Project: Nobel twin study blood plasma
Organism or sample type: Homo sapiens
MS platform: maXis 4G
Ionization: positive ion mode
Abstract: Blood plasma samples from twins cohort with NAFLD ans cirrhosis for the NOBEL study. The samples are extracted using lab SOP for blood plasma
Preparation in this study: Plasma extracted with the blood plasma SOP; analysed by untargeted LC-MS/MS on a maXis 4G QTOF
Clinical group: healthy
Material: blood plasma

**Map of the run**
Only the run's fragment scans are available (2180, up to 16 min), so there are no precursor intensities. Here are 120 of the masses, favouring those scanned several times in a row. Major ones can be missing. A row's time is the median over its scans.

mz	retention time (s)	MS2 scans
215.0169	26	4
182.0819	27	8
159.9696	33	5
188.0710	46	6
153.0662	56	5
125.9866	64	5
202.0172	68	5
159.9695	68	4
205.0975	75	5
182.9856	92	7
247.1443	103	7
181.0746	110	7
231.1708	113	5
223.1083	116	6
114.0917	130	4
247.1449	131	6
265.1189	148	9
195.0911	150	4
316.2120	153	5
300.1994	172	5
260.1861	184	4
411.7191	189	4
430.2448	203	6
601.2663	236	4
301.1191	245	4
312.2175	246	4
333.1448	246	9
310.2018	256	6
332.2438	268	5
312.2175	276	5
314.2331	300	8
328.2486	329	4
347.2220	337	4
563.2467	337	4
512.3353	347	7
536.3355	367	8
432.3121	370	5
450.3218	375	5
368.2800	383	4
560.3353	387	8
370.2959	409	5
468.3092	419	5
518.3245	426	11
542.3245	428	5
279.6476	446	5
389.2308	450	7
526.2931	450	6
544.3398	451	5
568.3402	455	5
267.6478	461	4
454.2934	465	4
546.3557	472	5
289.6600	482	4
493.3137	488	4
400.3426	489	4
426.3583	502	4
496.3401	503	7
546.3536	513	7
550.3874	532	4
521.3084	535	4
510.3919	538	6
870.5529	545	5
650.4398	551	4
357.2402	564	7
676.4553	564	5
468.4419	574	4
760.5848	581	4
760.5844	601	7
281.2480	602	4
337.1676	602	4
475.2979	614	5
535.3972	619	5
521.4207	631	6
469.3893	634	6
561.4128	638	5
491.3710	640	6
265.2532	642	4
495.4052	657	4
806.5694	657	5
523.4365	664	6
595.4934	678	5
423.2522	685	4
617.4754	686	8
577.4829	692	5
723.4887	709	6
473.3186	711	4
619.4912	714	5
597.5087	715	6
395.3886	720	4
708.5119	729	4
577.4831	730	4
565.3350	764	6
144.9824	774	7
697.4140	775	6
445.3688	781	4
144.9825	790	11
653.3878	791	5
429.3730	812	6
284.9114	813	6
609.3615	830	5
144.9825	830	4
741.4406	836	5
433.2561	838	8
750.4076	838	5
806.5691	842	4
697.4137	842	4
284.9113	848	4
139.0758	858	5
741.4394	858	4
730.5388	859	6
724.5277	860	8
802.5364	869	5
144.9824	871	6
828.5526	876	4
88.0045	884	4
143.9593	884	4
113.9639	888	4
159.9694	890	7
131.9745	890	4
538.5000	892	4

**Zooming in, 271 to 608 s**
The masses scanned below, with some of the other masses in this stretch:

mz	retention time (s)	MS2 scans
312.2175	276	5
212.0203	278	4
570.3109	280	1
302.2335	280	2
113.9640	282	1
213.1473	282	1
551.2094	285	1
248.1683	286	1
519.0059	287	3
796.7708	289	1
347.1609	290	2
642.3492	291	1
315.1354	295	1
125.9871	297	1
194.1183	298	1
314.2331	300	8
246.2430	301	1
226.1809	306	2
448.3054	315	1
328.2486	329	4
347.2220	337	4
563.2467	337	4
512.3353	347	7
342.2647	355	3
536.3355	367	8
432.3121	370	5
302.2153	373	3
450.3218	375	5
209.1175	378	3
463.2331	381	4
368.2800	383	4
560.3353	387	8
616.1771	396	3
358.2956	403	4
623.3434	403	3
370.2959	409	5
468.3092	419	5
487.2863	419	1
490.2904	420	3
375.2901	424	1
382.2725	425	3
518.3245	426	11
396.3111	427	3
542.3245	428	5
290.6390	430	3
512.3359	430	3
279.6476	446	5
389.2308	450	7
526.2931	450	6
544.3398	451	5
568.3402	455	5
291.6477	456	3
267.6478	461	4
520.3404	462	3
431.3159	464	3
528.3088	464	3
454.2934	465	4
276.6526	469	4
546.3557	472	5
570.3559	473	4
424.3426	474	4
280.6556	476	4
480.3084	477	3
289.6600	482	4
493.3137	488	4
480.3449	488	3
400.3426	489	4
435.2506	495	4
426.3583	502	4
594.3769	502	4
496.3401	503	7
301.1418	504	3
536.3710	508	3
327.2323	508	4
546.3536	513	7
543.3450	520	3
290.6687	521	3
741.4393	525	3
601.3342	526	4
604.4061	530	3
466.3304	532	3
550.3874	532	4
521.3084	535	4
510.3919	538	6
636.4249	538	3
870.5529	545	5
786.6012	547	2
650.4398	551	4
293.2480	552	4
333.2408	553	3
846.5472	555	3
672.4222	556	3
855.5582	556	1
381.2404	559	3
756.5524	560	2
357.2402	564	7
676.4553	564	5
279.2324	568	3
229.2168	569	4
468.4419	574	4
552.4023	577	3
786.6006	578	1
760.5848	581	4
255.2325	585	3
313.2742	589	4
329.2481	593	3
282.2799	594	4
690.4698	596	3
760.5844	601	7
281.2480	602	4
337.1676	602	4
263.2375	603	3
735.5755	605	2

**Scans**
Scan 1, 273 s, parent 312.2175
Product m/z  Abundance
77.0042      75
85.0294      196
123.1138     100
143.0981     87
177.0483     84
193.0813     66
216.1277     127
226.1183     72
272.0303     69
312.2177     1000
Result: Best ion formula, uncertain: C17H30NO4+.

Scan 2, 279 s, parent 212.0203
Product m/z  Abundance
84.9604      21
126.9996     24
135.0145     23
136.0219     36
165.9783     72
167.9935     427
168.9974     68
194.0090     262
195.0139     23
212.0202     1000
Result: Ion C9H10NOS2+, likely [M+H]+ of C9H9NOS2; structure open. (p = 0.95).
Peak assignments: m/z 136.0219 C7H6NS+ | m/z 165.9783 C7H4NS2+ | m/z 167.9935 C7H6NS2+ | m/z 194.0090 C9H8NS2+ | m/z 212.0202 C9H10NOS2+ precursor
Ranked candidates for C9H9NOS2 [M+H]+: 2-(1,3-benzothiazol-2-ylsulfanyl)ethanol, OCCSc1nc2ccccc2s1: 61% | 1-(1,3-benzothiazol-2-ylsulfanyl)ethanol, CC(O)Sc1nc2ccccc2s1: 3% | 2-(2,1-benzothiazol-3-ylsulfanyl)ethanol, OCCSc1snc2ccccc12: 3% | none of these: 33%

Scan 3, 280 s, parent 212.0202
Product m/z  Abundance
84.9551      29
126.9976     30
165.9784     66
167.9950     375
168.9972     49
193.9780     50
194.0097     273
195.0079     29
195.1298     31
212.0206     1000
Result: Composition C9H10NOS2+; not identified further. A better scan would help confirm this.

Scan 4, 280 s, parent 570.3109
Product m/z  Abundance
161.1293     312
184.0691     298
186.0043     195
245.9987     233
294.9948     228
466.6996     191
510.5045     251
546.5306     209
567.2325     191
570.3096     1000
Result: Best ion formula, uncertain: C29H48NO8S+. A better scan would help confirm this. Much of the strong signal is not assigned to this ion.

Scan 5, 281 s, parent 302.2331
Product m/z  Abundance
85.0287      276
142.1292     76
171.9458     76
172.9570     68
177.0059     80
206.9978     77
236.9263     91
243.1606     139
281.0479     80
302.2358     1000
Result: Precursor loses C3H9N to 243.1606. Small ions: 85.0287 C4H5O2+.

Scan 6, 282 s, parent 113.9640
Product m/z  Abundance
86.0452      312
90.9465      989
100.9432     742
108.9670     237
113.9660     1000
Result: Likely inorganic or metal-containing ion. (p = 0.65)

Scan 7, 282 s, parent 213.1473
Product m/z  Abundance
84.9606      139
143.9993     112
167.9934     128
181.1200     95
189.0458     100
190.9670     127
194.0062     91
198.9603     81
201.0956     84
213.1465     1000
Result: Unassigned.

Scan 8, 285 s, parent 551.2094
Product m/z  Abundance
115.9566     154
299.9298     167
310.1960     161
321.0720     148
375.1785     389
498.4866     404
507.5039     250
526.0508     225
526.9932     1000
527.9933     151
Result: Best ion formula, uncertain: C25H36NaO12+. A better scan would help confirm this. Much of the strong signal is not assigned to this ion.

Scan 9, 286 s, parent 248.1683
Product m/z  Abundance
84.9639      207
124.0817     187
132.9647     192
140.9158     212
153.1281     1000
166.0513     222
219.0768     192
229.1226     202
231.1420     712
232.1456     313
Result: Best ion formula, uncertain: C12H26NO2S+. A better scan would help confirm this. Much of the strong signal is not assigned to this ion.

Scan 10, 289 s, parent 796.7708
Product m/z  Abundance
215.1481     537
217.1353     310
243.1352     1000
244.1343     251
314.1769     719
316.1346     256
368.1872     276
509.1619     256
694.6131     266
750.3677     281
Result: No confident match or formula.

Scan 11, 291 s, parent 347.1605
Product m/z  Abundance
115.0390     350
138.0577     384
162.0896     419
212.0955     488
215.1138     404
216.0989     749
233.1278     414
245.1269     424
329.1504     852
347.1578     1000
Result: Precursor loses H2O to 329.1504. Small ions: 115.0390 C5H7O3+.

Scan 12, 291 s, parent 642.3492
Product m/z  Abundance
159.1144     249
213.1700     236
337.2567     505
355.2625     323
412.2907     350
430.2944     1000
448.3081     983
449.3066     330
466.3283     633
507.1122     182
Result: Best ion formula, uncertain: C32H52NO12+. (p = 0.89). Class: Steroids and steroid derivatives.
Peak assignments: m/z 355.2625 C24H35O2+ | m/z 412.2907 C19H42NO8+ | m/z 430.2944 C26H40NO4+ | m/z 448.3081 C26H42NO5+ | m/z 449.3066 C30H41O3+ | m/z 466.3283 C27H46O6+•
Ranked candidates for C32H51NO12 [M+H]+: CC(CCC(=O)NCC(=O)O)C1CCC2C3C(O)CC4CC(OC5OC(C(=O)O)C(O)C(O)C5O)CCC4(C)C3CC(O)C12C: 19% | CC(CCC(=O)NCC(=O)O)C1CCC2C3CCC4CC(OC5OC(C(=O)O)C(O)C(O)C5O)CC(O)C4(C)C3CC(O)C12C: 12% | none of these: 69%

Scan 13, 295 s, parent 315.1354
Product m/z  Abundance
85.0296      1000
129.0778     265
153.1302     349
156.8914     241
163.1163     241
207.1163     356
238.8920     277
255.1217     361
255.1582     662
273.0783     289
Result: Best ion formula, uncertain: C17H19N2O4+. A better scan would help confirm this.

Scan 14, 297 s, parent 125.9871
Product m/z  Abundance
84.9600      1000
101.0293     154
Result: Likely inorganic or metal-containing ion. (p = 0.80)

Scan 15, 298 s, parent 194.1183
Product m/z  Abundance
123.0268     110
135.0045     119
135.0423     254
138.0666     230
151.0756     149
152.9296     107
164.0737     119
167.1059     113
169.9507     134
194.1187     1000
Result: Best ion formula, uncertain: C11H16NO2+. A better scan would help confirm this.

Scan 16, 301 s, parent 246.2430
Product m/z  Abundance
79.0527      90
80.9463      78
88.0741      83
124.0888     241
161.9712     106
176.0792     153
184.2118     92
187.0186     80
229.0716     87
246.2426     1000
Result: Best ion formula, uncertain: C14H32NO2+.

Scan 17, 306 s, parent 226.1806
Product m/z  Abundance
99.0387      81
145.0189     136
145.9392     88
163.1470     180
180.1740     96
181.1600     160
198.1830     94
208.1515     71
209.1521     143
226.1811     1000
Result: Best ion formula, uncertain: C13H24NO2+.

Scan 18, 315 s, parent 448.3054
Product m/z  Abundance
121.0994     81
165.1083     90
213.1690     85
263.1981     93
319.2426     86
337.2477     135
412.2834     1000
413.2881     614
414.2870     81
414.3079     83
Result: Composition C26H42NO5+; not identified further. (p = 0.99).
Peak assignments: m/z 319.2426 C24H31+ | m/z 412.2834 C26H38NO3+

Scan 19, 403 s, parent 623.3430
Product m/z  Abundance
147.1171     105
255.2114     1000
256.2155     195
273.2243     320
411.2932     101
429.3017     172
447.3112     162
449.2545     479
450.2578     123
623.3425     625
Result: Ion C33H51O11+, likely [M+H]+ of C33H50O11; structure open. (p = 0.92). Class: Steroids and steroid derivatives.
Peak assignments: m/z 147.1171 C11H15+ | m/z 255.2114 C19H27+ | m/z 429.3017 C27H41O4+ | m/z 447.3112 C27H43O5+ | m/z 449.2545 C25H37O7+ | m/z 623.3425 C33H51O11+ precursor
Ranked candidates for C33H50O11 [M+H]+: CC1C2C(CC3C4CCC5CC(OC6OC(C(=O)O)C(O)C(O)C6O)CCC5(C)C4CCC32C)OC12CCC(C(=O)O)CO2 (in silico): 14% | none of these: 86%

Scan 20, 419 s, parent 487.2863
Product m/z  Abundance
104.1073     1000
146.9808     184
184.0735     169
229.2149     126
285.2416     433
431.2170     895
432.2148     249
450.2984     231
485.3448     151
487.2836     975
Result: Small ions: 104.1073 C5H14NO+. Possible markers: 104.1073 (choline).

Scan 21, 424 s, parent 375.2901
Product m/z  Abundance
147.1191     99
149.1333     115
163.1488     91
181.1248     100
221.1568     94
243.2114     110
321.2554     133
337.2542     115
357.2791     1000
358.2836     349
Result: Composition C24H39O3+; not identified further. (p = 1.00).
Peak assignments: m/z 149.1333 C11H17+ | m/z 163.1488 C12H19+ | m/z 243.2114 C18H27+ | m/z 357.2791 C24H37O2+

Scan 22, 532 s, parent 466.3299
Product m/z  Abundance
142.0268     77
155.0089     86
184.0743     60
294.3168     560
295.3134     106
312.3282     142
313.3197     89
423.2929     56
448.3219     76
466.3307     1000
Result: Composition C23H49NO6P+; not identified further. (p = 0.95).
Peak assignments: m/z 142.0268 C2H9NO4P+ | m/z 184.0743 C5H15NO4P+ | m/z 294.3168 C20H40N+ | m/z 312.3282 C20H42NO+ | m/z 466.3307 C23H49NO6P+ precursor

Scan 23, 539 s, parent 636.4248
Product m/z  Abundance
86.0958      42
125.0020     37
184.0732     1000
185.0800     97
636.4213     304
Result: Composition C32H63NO9P+; not identified further. (p = 0.99).
Peak assignments: m/z 86.0958 C5H12N+ | m/z 184.0732 C5H15NO4P+ | m/z 636.4213 C32H63NO9P+ precursor

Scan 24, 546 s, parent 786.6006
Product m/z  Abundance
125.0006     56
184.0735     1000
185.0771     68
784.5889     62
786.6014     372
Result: Fragments are those of a phosphatidylcholine. Mass fits PC 36:2, C44H84NO8P, as [M+H]+.
Peak assignments: m/z 125.0006 C2H6O4P+ | m/z 184.0735 C5H15NO4P+ | m/z 786.6014 C44H85NO8P+ precursor

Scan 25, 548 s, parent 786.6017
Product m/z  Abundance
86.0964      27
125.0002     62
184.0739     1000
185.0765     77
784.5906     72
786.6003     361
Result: [M+H]+ of PC 36:2, C44H84NO8P (rule-based lipid annotation).
Peak assignments: m/z 125.0002 C2H6O4P+ | m/z 184.0739 C5H15NO4P+ | m/z 786.6003 C44H85NO8P+ precursor

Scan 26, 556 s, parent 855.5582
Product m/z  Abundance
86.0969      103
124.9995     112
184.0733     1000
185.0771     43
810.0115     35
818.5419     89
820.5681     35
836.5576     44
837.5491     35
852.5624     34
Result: Best ion formula, uncertain: C46H81NO11P+. The selected precursor is its M+1 isotope peak. (p = 0.62)

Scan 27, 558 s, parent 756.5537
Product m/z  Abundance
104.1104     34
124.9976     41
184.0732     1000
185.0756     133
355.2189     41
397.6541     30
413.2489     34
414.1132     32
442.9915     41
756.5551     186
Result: PC 34:3, C42H78NO8P, [M+H]+; phosphatidylcholine by its class-specific fragments. Sum composition; the individual chains are not resolved.
Peak assignments: m/z 184.0732 C5H15NO4P+ | m/z 756.5551 C42H79NO8P+ precursor

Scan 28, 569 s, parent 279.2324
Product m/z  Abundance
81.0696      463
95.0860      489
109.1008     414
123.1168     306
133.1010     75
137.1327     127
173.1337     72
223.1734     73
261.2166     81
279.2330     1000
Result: Composition C18H31O2+; not identified further. (p = 1.00).
Peak assignments: m/z 81.0696 C6H9+ | m/z 95.0860 C7H11+ | m/z 109.1008 C8H13+ | m/z 123.1168 C9H15+ | m/z 133.1010 C10H13+ | m/z 137.1327 C10H17+ | m/z 279.2330 C18H31O2+ precursor

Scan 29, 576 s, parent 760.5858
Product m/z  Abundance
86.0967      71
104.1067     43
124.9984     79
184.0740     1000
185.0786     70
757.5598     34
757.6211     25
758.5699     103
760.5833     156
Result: phosphatidylcholine; PC 34:1; C42H82NO8P; [M+H]+.
Peak assignments: m/z 86.0967 C5H12N+ | m/z 104.1067 C5H14NO+ | m/z 184.0740 C5H15NO4P+ | m/z 760.5833 C42H83NO8P+ precursor

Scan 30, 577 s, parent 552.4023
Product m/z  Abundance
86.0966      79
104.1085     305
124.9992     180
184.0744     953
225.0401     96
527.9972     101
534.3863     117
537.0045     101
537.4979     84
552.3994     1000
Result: Fragments are those of a lysophosphatidylcholine. Mass fits LPC 20:0, C28H58NO7P, as [M+H]+.
Peak assignments: m/z 86.0966 C5H12N+ | m/z 124.9992 C2H6O4P+ | m/z 184.0744 C5H15NO4P+ | m/z 552.3994 C28H59NO7P+ precursor

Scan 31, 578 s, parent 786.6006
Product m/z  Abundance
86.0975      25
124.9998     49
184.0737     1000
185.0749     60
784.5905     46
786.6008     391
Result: phosphatidylcholine; PC 36:2; C44H84NO8P; [M+H]+.
Peak assignments: m/z 124.9998 C2H6O4P+ | m/z 184.0737 C5H15NO4P+ | m/z 786.6008 C44H85NO8P+ precursor

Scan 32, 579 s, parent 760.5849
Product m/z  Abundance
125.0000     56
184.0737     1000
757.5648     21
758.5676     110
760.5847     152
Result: [M+H]+ of PC 34:1, C42H82NO8P (rule-based lipid annotation).
Peak assignments: m/z 125.0000 C2H6O4P+ | m/z 184.0737 C5H15NO4P+ | m/z 760.5847 C42H83NO8P+ precursor

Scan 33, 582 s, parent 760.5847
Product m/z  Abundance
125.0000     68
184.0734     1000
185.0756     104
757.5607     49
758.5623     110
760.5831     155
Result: Lipid: PC 34:1 (C42H82NO8P, [M+H]+). Sum composition; the individual chains are not resolved.
Peak assignments: m/z 125.0000 C2H6O4P+ | m/z 184.0734 C5H15NO4P+ | m/z 760.5831 C42H83NO8P+ precursor

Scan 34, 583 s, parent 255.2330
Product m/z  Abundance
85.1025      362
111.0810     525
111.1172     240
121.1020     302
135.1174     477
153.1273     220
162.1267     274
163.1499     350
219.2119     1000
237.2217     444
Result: Composition C16H31O2+; not identified further. (p = 0.97).
Peak assignments: m/z 111.0810 C7H11O+ | m/z 111.1172 C8H15+ | m/z 121.1020 C9H13+ | m/z 135.1174 C10H15+ | m/z 153.1273 C10H17O+ | m/z 219.2119 C16H27+ | m/z 237.2217 C16H29O+

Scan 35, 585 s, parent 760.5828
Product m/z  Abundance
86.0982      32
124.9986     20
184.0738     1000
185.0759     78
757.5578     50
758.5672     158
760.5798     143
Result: phosphatidylcholine; PC 34:1; C42H82NO8P; [M+H]+. Sum composition; the individual chains are not resolved.
Peak assignments: m/z 184.0738 C5H15NO4P+ | m/z 760.5798 C42H83NO8P+ precursor

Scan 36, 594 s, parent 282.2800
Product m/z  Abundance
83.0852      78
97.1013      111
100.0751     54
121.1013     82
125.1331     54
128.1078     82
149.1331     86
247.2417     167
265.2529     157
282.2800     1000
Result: Ion C18H36NO+, likely [M+H]+ of C18H35NO; structure open. (p = 0.92).
Peak assignments: m/z 83.0852 C6H11+ | m/z 97.1013 C7H13+ | m/z 100.0751 C5H10NO+ | m/z 121.1013 C9H13+ | m/z 125.1331 C9H17+ | m/z 128.1078 C7H14NO+ | m/z 149.1331 C11H17+ | m/z 247.2417 C18H31+ | m/z 265.2529 C18H33O+ | m/z 282.2800 C18H36NO+ precursor

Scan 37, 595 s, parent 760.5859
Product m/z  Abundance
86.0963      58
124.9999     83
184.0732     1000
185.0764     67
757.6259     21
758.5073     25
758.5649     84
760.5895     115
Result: Fragments are those of a phosphatidylcholine. Mass fits PC 34:1, C42H82NO8P, as [M+H]+.
Peak assignments: m/z 86.0963 C5H12N+ | m/z 124.9999 C2H6O4P+ | m/z 184.0732 C5H15NO4P+ | m/z 760.5895 C42H83NO8P+ precursor

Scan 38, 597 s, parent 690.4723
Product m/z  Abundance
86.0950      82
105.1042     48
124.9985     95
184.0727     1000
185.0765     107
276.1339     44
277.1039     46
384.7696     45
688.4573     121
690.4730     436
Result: Composition C36H69NO9P+; not identified further. (p = 0.96).
Peak assignments: m/z 184.0727 C5H15NO4P+ | m/z 277.1039 C8H22O8P+ | m/z 690.4730 C36H69NO9P+ precursor

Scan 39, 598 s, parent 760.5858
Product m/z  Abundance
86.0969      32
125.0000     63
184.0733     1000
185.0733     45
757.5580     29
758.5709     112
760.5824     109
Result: Level 3: PC 34:1 | C42H82NO8P | [M+H]+.
Peak assignments: m/z 125.0000 C2H6O4P+ | m/z 184.0733 C5H15NO4P+ | m/z 760.5824 C42H83NO8P+ precursor

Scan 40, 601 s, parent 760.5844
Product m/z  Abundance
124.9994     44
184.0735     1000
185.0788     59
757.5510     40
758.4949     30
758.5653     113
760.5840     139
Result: phosphatidylcholine; PC 34:1; C42H82NO8P; [M+H]+.
Peak assignments: m/z 124.9994 C2H6O4P+ | m/z 184.0735 C5H15NO4P+ | m/z 760.5840 C42H83NO8P+ precursor

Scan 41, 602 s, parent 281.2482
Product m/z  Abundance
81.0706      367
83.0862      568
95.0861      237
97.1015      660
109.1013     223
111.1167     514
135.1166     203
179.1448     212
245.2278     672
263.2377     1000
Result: Ion C18H33O2+, likely [M+H]+ of C18H32O2; structure open. (p = 0.83).
Peak assignments: m/z 81.0706 C6H9+ | m/z 83.0862 C6H11+ | m/z 95.0861 C7H11+ | m/z 97.1015 C7H13+ | m/z 109.1013 C8H13+ | m/z 111.1167 C8H15+ | m/z 135.1166 C10H15+ | m/z 245.2278 C18H29+ | m/z 263.2377 C18H31O+

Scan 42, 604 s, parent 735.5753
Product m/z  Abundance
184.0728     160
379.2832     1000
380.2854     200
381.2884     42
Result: Composition C42H80NaO8+; not identified further. (p = 0.95)

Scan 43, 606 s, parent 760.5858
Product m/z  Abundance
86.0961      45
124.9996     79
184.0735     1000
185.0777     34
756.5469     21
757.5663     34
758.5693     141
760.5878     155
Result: Fragments are those of a phosphatidylcholine. Mass fits PC 34:1, C42H82NO8P, as [M+H]+.
Peak assignments: m/z 86.0961 C5H12N+ | m/z 124.9996 C2H6O4P+ | m/z 184.0735 C5H15NO4P+ | m/z 760.5878 C42H83NO8P+ precursor

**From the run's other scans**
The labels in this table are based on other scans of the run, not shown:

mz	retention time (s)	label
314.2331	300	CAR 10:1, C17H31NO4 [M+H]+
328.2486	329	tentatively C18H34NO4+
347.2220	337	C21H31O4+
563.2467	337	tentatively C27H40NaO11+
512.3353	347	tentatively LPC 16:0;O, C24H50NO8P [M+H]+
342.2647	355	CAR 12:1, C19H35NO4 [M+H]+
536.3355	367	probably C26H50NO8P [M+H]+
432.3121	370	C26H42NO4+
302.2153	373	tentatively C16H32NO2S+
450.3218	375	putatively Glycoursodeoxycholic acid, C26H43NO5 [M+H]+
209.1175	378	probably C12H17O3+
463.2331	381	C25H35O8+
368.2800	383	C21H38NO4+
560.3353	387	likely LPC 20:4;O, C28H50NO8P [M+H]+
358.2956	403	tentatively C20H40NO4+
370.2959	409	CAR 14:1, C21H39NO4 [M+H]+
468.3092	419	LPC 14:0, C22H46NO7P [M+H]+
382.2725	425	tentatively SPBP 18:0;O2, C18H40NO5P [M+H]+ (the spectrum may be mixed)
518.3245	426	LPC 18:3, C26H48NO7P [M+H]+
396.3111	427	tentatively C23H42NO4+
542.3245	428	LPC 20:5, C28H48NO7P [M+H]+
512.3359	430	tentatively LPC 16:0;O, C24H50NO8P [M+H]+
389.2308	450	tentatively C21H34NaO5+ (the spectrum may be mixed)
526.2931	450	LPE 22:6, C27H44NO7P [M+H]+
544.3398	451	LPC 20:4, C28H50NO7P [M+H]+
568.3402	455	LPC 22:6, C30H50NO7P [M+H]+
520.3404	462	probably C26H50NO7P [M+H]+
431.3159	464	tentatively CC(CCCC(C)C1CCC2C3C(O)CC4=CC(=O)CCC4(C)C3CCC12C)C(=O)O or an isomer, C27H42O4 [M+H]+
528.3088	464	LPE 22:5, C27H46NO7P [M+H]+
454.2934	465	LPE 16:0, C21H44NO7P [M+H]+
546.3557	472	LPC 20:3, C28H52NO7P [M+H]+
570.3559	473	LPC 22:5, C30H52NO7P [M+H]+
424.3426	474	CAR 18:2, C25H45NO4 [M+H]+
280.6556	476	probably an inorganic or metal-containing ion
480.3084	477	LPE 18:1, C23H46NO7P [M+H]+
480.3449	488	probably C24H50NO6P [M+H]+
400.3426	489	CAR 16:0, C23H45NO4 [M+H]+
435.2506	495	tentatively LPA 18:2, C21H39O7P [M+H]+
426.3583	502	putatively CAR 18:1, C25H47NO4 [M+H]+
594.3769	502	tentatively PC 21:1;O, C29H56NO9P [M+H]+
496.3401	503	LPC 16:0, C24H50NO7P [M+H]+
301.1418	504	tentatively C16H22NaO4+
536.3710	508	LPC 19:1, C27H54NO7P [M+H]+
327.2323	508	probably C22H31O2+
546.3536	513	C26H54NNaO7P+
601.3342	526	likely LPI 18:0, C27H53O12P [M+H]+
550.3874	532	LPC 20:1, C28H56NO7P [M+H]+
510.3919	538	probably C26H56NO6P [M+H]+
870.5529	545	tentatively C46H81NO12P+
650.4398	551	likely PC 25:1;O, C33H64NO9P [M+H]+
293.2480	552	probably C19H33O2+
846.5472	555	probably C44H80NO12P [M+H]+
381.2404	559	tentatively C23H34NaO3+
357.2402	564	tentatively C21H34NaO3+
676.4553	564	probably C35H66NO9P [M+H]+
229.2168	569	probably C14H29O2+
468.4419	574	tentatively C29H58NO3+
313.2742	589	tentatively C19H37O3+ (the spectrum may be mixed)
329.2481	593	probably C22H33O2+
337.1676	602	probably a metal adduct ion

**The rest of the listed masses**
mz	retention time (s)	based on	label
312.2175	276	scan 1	tentatively C17H30NO4+
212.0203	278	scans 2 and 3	probably C9H9NOS2 [M+H]+
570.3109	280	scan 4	tentatively C29H48NO8S+ (the spectrum may be mixed)
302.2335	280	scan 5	unassigned
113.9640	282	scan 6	probably an inorganic or metal-containing ion
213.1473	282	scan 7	unassigned
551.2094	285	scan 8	tentatively C25H36NaO12+ (the spectrum may be mixed)
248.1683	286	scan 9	tentatively C12H26NO2S+ (the spectrum may be mixed)
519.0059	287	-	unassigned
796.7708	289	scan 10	unassigned
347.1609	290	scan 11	unassigned
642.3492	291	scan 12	tentatively C32H52NO12+
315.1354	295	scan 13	tentatively C17H19N2O4+
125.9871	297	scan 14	probably an inorganic or metal-containing ion
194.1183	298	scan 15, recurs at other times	tentatively C11H16NO2+ (perhaps background, or a peak's tail)
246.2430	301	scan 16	tentatively C14H32NO2+
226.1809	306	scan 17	tentatively C13H24NO2+
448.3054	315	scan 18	C26H42NO5+
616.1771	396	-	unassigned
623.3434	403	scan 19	probably C33H50O11 [M+H]+
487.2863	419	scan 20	unassigned
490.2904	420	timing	probably [M+Na]+ of the molecule that gives 468.3092 (LPC 14:0)
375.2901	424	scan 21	C24H39O3+
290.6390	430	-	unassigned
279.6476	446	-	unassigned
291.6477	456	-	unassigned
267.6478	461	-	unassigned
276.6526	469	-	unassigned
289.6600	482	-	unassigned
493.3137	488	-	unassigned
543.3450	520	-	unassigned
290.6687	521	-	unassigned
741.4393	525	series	likely an ethoxylated polymer, one of a series with steps of C2H4O
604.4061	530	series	likely an ethoxylated polymer, one of a series with steps of C2H4O
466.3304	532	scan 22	C23H49NO6P+
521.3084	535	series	likely an ethoxylated polymer, one of a series with steps of C2H4O
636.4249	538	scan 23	C32H63NO9P+
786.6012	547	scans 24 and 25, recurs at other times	PC 36:2, C44H84NO8P [M+H]+ (perhaps background, or a peak's tail)
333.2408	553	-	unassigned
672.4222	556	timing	probably [M+Na]+ of the molecule that gives 650.4398 (likely PC 25:1;O)
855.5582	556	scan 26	perhaps an isotope peak of C46H81NO11P+
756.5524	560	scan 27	PC 34:3, C42H78NO8P [M+H]+
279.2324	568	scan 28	C18H31O2+
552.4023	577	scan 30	LPC 20:0, C28H58NO7P [M+H]+
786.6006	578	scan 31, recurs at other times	PC 36:2, C44H84NO8P [M+H]+ (perhaps background, or a peak's tail)
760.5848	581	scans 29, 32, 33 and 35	PC 34:1, C42H82NO8P [M+H]+
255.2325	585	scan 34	C16H31O2+
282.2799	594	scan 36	probably C18H35NO [M+H]+
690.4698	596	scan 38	C36H69NO9P+
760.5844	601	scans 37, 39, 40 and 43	PC 34:1, C42H82NO8P [M+H]+
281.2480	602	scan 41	probably C18H32O2 [M+H]+
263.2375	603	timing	probably [M+H-H2O]+ of the molecule that gives 281.2480 (C18H32O2)
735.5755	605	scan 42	C42H80NaO8+

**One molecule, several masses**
- At 419 s, 2 masses probably come from one molecule, LPC 14:0 (C22H46NO7P): 468.3092 [M+H]+ and 490.2904 [M+Na]+.
- At 551 s, 2 masses probably come from one molecule, likely PC 25:1;O (C33H64NO9P): 650.4398 [M+H]+ and 672.4222 [M+Na]+.
- At 602 s, 2 masses probably come from one molecule, C18H32O2: 281.2480 [M+H]+ and 263.2375 [M+H-H2O]+.